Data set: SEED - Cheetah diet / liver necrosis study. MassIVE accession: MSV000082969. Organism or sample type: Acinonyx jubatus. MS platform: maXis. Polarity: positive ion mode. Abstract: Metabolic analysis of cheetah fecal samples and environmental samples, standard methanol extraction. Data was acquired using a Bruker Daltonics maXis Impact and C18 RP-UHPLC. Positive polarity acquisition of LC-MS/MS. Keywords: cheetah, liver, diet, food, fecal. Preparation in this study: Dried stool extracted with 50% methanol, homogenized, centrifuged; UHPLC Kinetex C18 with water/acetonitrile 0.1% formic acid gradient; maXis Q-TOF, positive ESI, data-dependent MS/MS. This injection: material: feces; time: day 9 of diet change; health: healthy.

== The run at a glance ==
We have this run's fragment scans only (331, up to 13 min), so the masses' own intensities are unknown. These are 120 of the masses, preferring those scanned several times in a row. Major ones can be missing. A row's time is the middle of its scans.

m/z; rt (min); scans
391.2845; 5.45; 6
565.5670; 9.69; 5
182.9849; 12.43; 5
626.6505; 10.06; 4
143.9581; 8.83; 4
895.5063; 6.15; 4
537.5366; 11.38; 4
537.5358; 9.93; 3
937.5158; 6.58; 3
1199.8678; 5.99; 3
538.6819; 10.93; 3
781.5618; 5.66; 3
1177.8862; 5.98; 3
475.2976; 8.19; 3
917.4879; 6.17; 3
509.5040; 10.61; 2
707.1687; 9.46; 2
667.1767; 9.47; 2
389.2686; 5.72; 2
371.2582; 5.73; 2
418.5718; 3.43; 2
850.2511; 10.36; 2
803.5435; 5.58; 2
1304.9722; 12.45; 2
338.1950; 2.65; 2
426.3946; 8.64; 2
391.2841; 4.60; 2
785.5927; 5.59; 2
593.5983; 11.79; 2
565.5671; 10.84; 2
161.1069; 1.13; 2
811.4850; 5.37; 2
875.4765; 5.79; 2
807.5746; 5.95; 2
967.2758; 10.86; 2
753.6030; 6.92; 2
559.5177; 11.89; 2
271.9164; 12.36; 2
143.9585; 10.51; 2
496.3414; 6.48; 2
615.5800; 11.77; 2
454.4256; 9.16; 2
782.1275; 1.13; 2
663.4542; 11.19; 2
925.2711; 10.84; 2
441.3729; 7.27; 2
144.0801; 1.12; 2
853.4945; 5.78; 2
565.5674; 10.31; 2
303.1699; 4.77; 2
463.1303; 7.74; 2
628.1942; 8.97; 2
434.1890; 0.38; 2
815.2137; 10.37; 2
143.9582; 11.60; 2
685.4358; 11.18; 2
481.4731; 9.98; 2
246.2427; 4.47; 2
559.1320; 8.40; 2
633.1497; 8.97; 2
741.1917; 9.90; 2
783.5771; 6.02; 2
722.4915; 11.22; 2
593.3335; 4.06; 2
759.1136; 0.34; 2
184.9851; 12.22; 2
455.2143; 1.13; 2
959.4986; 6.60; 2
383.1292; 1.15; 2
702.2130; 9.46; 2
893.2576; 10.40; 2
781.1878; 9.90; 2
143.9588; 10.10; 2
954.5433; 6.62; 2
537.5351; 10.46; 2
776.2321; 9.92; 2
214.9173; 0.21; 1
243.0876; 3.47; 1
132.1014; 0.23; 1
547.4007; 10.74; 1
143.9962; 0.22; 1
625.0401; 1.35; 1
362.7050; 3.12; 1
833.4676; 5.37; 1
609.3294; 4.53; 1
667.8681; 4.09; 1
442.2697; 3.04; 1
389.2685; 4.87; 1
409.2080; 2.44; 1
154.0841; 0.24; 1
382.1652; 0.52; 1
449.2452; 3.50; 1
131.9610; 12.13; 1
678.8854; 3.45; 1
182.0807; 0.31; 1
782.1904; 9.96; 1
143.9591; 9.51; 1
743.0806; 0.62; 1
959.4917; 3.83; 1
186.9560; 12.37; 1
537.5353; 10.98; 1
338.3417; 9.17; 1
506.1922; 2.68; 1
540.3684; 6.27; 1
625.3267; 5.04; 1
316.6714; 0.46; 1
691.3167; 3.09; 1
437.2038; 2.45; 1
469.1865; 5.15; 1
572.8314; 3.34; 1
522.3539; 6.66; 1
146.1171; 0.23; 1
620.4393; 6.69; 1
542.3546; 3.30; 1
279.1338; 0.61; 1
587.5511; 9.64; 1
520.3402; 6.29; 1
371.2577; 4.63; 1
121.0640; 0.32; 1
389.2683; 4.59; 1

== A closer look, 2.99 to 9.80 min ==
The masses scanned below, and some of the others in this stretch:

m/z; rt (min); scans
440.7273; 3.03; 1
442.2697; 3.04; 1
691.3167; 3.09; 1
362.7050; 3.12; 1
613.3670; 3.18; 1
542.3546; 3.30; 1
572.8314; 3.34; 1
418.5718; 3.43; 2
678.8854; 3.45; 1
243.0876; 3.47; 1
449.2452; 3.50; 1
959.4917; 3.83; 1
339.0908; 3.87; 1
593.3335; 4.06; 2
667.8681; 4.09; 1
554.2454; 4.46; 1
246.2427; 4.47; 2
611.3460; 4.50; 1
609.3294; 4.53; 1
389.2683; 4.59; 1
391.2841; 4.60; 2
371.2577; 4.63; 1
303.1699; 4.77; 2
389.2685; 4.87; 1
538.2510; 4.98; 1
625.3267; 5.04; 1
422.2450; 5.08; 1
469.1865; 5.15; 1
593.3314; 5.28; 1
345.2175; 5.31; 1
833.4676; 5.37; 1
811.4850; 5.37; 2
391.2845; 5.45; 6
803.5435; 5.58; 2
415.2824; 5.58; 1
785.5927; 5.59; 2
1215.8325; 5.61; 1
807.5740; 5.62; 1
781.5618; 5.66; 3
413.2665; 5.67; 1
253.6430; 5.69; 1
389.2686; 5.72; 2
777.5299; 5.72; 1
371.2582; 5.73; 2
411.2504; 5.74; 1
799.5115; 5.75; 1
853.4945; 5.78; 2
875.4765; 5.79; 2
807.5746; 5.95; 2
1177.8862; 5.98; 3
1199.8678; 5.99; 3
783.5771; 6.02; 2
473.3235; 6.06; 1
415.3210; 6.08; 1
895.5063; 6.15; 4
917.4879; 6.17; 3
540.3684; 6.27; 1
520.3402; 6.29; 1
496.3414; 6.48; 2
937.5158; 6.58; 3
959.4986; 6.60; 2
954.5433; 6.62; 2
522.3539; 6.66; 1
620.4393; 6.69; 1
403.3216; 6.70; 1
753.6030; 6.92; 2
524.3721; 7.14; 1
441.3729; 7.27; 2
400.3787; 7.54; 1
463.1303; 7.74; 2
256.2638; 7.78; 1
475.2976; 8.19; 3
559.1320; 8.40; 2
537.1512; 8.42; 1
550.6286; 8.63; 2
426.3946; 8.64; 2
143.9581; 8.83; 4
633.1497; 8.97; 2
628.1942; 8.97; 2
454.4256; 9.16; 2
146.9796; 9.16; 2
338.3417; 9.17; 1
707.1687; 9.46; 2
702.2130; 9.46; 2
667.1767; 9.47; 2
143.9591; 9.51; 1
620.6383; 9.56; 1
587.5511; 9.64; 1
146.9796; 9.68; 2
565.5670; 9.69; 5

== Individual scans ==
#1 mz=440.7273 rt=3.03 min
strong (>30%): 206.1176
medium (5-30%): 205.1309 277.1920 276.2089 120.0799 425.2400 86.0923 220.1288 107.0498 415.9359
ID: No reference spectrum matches. Formula: undetermined. Small ions: 120.0799 C8H10N+.

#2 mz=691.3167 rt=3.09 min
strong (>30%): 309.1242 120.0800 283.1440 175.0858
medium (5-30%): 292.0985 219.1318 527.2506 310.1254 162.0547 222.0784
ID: Ion formula probably C33H47N4O12+.
Peak formulas, by exact mass: 120.0800 = C8H10N+; 162.0547 = C9H8NO2+; 175.0858 = C10H11N2O+; 222.0784 = C14H10N2O+•; 283.1440 = C17H19N2O2+; 309.1242 = C21H15N3+•; 527.2506 = C32H35N2O5+

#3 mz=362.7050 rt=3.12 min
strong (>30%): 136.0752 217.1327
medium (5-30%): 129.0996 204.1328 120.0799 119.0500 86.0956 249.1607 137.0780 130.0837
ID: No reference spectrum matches. Formula: undetermined. Small ions: 136.0752 C8H10NO+, 120.0799 C8H10N+, 86.0956 C5H12N+. Commonly read as 136.0752 (tyrosine immonium), 120.0799 (phenylalanine immonium), though other structures fit.

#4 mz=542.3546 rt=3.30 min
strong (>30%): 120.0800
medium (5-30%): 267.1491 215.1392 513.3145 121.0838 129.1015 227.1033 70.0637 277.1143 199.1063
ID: Ion formula probably C26H48N5O7+. This spectrum alone may not be enough to confirm it.
Peak formulas, by exact mass: 120.0800 = C8H10N+; 129.1015 = C6H13N2O+; 199.1063 = C9H15N2O3+; 215.1392 = C10H19N2O3+; 267.1491 = C17H19N2O+; 513.3145 = C24H43N5O7+•

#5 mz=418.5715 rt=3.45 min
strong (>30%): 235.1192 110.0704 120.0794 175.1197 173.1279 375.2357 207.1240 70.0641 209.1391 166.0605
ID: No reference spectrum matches. Formula: undetermined. Small ions: 173.1279 C8H17N2O2+, 110.0704 C5H8N3+. Commonly read as 110.0704 (histidine immonium), though other structures fit.

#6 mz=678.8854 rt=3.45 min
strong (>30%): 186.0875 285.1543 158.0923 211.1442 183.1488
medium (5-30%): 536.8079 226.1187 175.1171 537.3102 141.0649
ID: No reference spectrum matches. Formula: undetermined. Small ions: 158.0923 C6H12N3O2+, 141.0649 C6H9N2O2+.

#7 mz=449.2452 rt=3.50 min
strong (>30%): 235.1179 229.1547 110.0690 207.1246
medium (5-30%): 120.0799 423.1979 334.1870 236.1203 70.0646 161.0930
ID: Probably not a sample metabolite as such: magnesium adduct ion, MgC17H37N4O8+.

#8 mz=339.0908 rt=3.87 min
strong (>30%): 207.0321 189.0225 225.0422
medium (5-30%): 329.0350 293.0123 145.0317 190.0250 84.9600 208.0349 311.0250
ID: Likely siloxane background ion.

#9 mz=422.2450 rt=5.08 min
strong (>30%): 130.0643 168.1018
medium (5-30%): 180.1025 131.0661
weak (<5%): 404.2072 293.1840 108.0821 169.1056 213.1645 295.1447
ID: Ion C25H32N3O3+, likely [M+H]+ of C25H31N3O3; structure open.
Peak formulas, by exact mass: 130.0643 = C9H8N+; 168.1018 = C9H14NO2+

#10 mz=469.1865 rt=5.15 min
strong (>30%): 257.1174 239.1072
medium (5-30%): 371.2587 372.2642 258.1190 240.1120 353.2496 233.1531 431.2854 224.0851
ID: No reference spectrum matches. Formula: undetermined.

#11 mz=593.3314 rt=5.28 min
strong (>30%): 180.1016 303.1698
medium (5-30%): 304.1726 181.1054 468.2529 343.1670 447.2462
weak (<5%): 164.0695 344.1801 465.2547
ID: Tentatively Urobilinogen, CCC1=C(C)C(Cc2[nH]c(Cc3[nH]c(CC4NC(=O)C(C)=C4CC)c(C)c3CCC(=O)O)c(CCC(=O)O)c2C)NC1=O (C33H44N4O6, [M+H]+).
Chance of each structure for C33H44N4O6 [M+H]+: 0.64 Urobilinogen, CCC1=C(C)C(Cc2[nH]c(Cc3[nH]c(CC4NC(=O)C(C)=C4CC)c(C)c3CCC(=O)O)c(CCC(=O)O)c2C)NC1=O; 0.06 CCC1=C(C)C(Cc2[nH]c(Cc3[nH]c(CC4NC(=O)C(CC)=C4C)c(C)c3CCC(=O)O)c(CCC(=O)O)c2C)NC1=O; 0.30 none of these
Peak formulas, by exact mass: 164.0695 = C9H10NO2+; 180.1016 = C10H14NO2+; 303.1698 = C17H23N2O3+; 344.1801 = C15H26N3O6+; 447.2462 = C24H35N2O6+; 468.2529 = C31H34NO3+

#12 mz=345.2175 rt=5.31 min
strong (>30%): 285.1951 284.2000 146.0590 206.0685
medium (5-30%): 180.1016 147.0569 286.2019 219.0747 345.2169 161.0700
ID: Ion C20H29N2O3+, likely [M+H]+ of C20H28N2O3; structure open.
Peak formulas, by exact mass: 146.0590 = C9H8NO+; 161.0700 = C9H9N2O+; 180.1016 = C10H14NO2+; 206.0685 = C10H10N2O3+•; 219.0747 = C11H11N2O3+; 284.2000 = C19H26NO+ loss of CH3NO2; 285.1951 = C18H25N2O+ loss of C2H4O2; 345.2169 = C20H29N2O3+ (precursor)

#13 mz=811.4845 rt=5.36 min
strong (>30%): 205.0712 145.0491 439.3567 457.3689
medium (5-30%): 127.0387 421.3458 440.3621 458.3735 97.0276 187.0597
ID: Ion C43H71O14+, likely [M+H]+ of C43H70O14; structure open. Class: Prenol lipids.
Peak formulas, by exact mass: 97.0276 = C5H5O2+; 127.0387 = C6H7O3+; 145.0491 = C6H9O4+; 187.0597 = C8H11O5+; 421.3458 = C30H45O+; 439.3567 = C30H47O2+

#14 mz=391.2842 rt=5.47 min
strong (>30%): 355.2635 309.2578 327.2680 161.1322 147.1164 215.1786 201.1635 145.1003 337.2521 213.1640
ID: The ion is C24H39O4+.
Peak formulas, by exact mass: 145.1003 = C11H13+; 147.1164 = C11H15+; 161.1322 = C12H17+; 201.1635 = C15H21+; 215.1786 = C16H23+; 327.2680 = C23H35O+ loss of CH2O2 + H2O; 337.2521 = C24H33O+ loss of 3 H2O

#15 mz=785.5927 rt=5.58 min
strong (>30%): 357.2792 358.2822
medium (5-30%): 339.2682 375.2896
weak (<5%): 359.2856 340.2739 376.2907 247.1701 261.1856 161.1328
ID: The ion is C48H81O8+.

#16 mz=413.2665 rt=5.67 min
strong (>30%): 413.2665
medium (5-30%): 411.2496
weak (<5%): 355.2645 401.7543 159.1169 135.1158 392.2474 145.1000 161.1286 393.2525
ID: The ion is C24H38NaO4+. A better scan would help confirm this.

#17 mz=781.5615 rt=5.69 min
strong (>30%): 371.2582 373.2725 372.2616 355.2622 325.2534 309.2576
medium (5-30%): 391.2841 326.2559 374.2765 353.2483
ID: The ion is C48H77O8+.

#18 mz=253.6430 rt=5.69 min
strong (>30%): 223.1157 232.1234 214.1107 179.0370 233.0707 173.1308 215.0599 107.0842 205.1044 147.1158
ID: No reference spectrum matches. Formula: undetermined.

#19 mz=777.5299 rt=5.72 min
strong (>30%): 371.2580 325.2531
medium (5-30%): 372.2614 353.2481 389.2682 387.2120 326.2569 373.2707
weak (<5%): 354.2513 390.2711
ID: The ion is C48H73O8+. This ion alone may not settle the call.

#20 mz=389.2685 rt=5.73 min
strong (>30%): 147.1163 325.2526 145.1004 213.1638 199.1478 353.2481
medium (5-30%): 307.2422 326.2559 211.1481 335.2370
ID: Tentatively 3,12-Diketocholanic acid, CC(CCC(=O)O)C1CCC2C3CCC4CC(=O)CCC4(C)C3CC(=O)C12C (C24H36O4, [M+H]+).
Chance of each structure for C24H36O4 [M+H]+: 0.69 3,12-Diketocholanic acid, CC(CCC(=O)O)C1CCC2C3CCC4CC(=O)CCC4(C)C3CC(=O)C12C; 0.03 7,12-Dioxo-5beta-cholan-24-oic acid, CC(CCC(=O)O)C1CCC2C3C(=O)CC4CCCCC4(C)C3CC(=O)C12C; 0.28 none of these
Peak formulas, by exact mass: 145.1004 = C11H13+; 147.1163 = C11H15+; 199.1478 = C15H19+; 211.1481 = C16H19+; 213.1638 = C16H21+

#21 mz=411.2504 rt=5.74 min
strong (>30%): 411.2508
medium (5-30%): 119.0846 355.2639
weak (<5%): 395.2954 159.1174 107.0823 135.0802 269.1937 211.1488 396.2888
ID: Appears at about the same time as scan 20, and together they fit one molecule, C24H36O4, as [M+H]+ there and [M+Na]+ here. So this ion is probably C24H36NaO4+.
Chance of each structure for C24H36O4 [M+Na]+: 0.48 3,12-Diketocholanic acid, CC(CCC(=O)O)C1CCC2C3CCC4CC(=O)CCC4(C)C3CC(=O)C12C; 0.05 CC(C=CC(=O)O)C1CCC2C3C(=O)CC4CC(O)CCC4(C)C3CCC12C; 0.47 none of these
Peak formulas, by exact mass: 119.0846 = C9H11+; 135.0802 = C9H11O+; 411.2508 = C24H36NaO4+ (precursor)

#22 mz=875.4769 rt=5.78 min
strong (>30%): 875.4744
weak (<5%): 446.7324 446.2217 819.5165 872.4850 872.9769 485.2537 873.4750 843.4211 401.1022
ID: The ion is C45H72NaO15+. This ion alone may not settle the call.

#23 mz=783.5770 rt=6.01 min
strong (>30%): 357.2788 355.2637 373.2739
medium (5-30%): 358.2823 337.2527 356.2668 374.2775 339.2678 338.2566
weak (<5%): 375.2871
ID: Ion formula probably C48H79O8+.

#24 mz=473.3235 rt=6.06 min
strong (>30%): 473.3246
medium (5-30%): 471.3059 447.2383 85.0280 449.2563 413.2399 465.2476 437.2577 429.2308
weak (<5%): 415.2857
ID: Ion formula probably C27H46NaO5+. A better scan would help confirm this.

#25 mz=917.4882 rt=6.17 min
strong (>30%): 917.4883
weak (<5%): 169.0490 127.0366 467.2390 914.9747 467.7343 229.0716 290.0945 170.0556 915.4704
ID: The ion is C47H74NaO16+. This ion alone may not settle the call.

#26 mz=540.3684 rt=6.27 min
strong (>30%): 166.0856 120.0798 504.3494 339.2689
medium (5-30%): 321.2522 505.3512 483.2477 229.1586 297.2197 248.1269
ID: Likely Phe-DCA, CC(CCC(=O)NC(Cc1ccccc1)C(=O)O)C1CCC2C3CCC4CC(O)CCC4(C)C3CC(O)C12C (C33H49NO5, [M+H]+).
Chance of each structure for C33H49NO5 [M+H]+: 0.70 Phe-DCA, CC(CCC(=O)NC(Cc1ccccc1)C(=O)O)C1CCC2C3CCC4CC(O)CCC4(C)C3CC(O)C12C; 0.04 Phenylalanine conjugated chenodeoxycholic acid, CC(CCC(=O)NC(Cc1ccccc1)C(=O)O)C1CCC2C3C(O)CC4CC(O)CCC4(C)C3CCC12C; 0.26 none of these
Peak formulas, by exact mass: 120.0798 = C8H10N+ phenylalanine immonium; 166.0856 = C9H12NO2+ (*NC(Cc1ccccc1)C(=O)O); 229.1586 = C16H21O+; 248.1269 = C14H18NO3+ (*C(C)CCC(=O)NC(Cc1ccccc1)C(=O)O); 297.2197 = C21H29O+

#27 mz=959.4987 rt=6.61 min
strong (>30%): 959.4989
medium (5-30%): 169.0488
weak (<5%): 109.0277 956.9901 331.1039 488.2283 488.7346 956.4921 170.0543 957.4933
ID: The ion is C49H76NaO17+. This ion alone may not settle the call.

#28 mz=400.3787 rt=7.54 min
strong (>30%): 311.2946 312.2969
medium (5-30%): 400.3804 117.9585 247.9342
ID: Ion formula probably C24H50NO3+.

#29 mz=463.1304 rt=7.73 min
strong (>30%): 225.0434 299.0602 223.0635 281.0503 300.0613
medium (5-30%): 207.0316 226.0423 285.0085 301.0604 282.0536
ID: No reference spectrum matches. Formula: undetermined.

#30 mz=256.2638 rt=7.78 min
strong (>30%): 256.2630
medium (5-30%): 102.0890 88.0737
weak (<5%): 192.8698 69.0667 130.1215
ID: Ion C16H34NO+, likely [M+H]+ of C16H33NO; structure open.

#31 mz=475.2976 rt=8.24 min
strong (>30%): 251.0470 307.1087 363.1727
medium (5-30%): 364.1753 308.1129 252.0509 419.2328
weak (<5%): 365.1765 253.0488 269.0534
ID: Ion C28H44O4P+, likely [M+H]+ of C28H43O4P; structure open.

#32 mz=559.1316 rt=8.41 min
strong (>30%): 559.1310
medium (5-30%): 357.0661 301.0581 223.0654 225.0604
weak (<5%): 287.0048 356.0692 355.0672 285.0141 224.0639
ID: Likely siloxane background ion. A better scan would help confirm this.

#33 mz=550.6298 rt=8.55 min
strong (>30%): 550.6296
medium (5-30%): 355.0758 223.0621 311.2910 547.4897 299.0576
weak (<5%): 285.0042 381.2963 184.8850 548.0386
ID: Likely siloxane background ion.

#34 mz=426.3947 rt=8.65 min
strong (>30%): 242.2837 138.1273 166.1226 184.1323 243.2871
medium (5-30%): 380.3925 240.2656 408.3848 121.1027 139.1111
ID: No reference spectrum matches. Formula: undetermined. Small ions: 139.1111 C9H15O+, 138.1273 C9H16N+.

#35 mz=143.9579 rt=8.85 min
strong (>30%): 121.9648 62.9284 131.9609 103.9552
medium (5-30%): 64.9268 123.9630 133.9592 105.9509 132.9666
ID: Likely inorganic or metal-containing ion.

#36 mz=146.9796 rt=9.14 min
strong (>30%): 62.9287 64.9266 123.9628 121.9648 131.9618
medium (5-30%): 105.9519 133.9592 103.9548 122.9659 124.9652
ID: Likely inorganic or metal-containing ion.

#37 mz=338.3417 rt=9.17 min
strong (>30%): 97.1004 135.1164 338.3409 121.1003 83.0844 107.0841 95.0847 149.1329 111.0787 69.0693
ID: Ion C22H44NO+, likely [M+H]+ of C22H43NO; structure open.
Peak formulas, by exact mass: 69.0693 = C5H9+; 83.0844 = C6H11+; 95.0847 = C7H11+; 97.1004 = C7H13+; 121.1003 = C9H13+; 135.1164 = C10H15+; 149.1329 = C11H17+; 338.3409 = C22H44NO+ (precursor)

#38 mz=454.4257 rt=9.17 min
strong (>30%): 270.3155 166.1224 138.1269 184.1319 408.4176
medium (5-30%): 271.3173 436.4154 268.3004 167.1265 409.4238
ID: Tentatively 10-(octadecylamino)-10-oxodecanoic acid, CCCCCCCCCCCCCCCCCCNC(=O)CCCCCCCCC(=O)O or a related isomer (C28H55NO3, [M+H]+).
Peak formulas, by exact mass: 138.1269 = C9H16N+; 166.1224 = C10H16NO+; 184.1319 = C10H18NO2+; 270.3155 = C18H40N+; 408.4176 = C27H54NO+ loss of CH2O2

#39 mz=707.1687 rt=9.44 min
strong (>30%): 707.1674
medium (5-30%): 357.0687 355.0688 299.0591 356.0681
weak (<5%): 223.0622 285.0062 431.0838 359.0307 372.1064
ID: Likely siloxane background ion. A better scan would help confirm this.

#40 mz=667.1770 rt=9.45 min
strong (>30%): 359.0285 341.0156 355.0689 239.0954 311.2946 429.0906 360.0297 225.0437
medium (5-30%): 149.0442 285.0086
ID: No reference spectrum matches. Formula: undetermined. Small ions: 149.0442 C5H9O5+.

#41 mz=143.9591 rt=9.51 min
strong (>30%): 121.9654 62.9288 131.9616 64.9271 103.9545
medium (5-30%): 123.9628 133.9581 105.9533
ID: Likely inorganic or metal-containing ion.

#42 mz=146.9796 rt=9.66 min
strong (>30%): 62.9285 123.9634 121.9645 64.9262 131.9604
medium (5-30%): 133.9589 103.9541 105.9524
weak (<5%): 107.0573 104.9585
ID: Likely inorganic or metal-containing ion.

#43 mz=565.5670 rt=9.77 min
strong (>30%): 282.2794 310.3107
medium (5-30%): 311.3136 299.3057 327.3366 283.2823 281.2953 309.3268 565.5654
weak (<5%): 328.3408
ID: The ion is C36H73N2O2+.

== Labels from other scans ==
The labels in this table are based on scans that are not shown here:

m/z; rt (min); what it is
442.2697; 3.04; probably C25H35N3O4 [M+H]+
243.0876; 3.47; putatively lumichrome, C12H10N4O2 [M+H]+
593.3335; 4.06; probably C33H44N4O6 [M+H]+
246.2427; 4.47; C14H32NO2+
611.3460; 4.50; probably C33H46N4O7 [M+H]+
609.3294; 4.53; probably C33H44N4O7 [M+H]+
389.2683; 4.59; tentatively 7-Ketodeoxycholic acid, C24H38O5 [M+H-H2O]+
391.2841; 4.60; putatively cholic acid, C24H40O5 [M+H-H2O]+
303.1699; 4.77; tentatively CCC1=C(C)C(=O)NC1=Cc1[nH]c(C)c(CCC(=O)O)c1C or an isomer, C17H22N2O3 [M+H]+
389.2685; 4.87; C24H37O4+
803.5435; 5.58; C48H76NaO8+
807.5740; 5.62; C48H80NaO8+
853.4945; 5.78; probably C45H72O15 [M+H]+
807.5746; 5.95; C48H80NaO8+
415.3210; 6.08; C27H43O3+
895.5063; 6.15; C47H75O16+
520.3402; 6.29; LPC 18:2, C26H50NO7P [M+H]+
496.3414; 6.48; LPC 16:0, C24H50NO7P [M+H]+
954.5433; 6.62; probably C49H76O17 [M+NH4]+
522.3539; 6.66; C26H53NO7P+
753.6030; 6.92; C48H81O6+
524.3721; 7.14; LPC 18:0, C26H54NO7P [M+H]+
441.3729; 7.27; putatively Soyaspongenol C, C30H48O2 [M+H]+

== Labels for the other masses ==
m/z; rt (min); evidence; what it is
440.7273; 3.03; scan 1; unassigned
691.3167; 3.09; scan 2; tentatively C33H47N4O12+
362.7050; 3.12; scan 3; unassigned
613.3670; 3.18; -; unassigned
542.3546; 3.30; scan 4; tentatively C26H48N5O7+
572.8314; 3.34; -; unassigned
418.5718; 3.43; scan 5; unassigned
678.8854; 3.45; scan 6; unassigned
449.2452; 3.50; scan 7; probably a magnesium adduct ion
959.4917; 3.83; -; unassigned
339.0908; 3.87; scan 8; probably a siloxane background ion
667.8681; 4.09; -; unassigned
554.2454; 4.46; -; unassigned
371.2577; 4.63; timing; probably [M+H-2H2O]+ of the molecule that gives 389.2683 (tentatively 7-Ketodeoxycholic acid)
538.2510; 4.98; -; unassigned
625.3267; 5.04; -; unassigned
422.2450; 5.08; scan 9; probably C25H31N3O3 [M+H]+
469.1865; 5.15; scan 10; unassigned
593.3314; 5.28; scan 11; tentatively Urobilinogen, C33H44N4O6 [M+H]+
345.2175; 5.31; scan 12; probably C20H28N2O3 [M+H]+
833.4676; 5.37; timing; probably [M+Na]+ of the molecule that gives 811.4850 (C43H70O14)
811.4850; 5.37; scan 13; probably C43H70O14 [M+H]+
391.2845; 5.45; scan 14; C24H39O4+
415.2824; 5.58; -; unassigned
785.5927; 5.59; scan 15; probably C48H81O8+
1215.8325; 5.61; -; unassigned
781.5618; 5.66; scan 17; probably C48H77O8+
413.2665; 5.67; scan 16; probably C24H38NaO4+
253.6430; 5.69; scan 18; unassigned
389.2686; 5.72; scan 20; tentatively 3,12-Diketocholanic acid, C24H36O4 [M+H]+
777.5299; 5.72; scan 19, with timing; probably [2M+H]+ of the molecule that gives 389.2686 (tentatively 3,12-Diketocholanic acid)
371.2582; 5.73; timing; probably [M+H-H2O]+ of the molecule that gives 389.2686 (tentatively 3,12-Diketocholanic acid)
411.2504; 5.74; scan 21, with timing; probably [M+Na]+ of the molecule that gives 389.2686 (tentatively 3,12-Diketocholanic acid)
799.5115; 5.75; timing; probably [2M+Na]+ of the molecule that gives 389.2686 (tentatively 3,12-Diketocholanic acid)
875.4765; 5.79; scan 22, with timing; probably [M+Na]+ of the molecule that gives 853.4945 (C45H72O15)
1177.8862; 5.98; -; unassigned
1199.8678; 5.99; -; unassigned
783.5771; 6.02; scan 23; tentatively C48H79O8+
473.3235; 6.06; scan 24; tentatively C27H46NaO5+
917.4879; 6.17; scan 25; probably C47H74NaO16+
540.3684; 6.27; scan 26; likely Phe-DCA, C33H49NO5 [M+H]+
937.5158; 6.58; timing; probably [M+H]+ of the molecule that gives 954.5433 (C49H76O17)
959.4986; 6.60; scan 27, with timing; probably [M+Na]+ of the molecule that gives 954.5433 (C49H76O17)
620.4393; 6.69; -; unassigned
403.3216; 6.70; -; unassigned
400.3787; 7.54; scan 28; tentatively C24H50NO3+
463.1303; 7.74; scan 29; unassigned
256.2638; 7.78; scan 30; probably C16H33NO [M+H]+
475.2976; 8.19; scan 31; probably C28H43O4P [M+H]+
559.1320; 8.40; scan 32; probably a siloxane background ion
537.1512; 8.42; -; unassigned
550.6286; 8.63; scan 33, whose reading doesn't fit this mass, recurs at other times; unassigned (perhaps background, or a peak's tail)
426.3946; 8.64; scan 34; unassigned
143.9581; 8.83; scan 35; probably an inorganic or metal-containing ion
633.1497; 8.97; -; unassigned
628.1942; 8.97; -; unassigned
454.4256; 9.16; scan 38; tentatively 10-(octadecylamino)-10-oxodecanoic acid or an isomer, C28H55NO3 [M+H]+, usually a lab contaminant
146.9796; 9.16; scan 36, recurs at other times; probably an inorganic or metal-containing ion (perhaps background, or a peak's tail)
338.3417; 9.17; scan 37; probably C22H43NO [M+H]+
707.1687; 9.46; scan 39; probably a siloxane background ion
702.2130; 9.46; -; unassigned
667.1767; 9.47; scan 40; unassigned
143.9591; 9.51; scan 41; probably an inorganic or metal-containing ion
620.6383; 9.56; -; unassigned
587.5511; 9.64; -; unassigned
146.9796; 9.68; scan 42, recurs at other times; probably an inorganic or metal-containing ion (perhaps background, or a peak's tail)
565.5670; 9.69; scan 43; probably C36H73N2O2+

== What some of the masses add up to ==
- At 4.59 min, 2 masses probably come from one molecule, tentatively 7-Ketodeoxycholic acid (C24H38O5): 389.2683 [M+H-H2O]+ and 371.2577 [M+H-2H2O]+.
- At 5.37 min, 2 masses probably come from one molecule, C43H70O14: 811.4850 [M+H]+ and 833.4676 [M+Na]+.
- At 5.72 min, 5 masses probably come from one molecule, tentatively 3,12-Diketocholanic acid (C24H36O4): 389.2686 [M+H]+, 411.2504 [M+Na]+, 371.2582 [M+H-H2O]+, 777.5299 [2M+H]+ and 799.5115 [2M+Na]+.
- At 5.78 min, 2 masses probably come from one molecule, C45H72O15: 853.4945 [M+H]+ and 875.4765 [M+Na]+.
- At 6.62 min, 3 masses probably come from one molecule, C49H76O17: 954.5433 [M+NH4]+, 937.5158 [M+H]+ and 959.4986 [M+Na]+.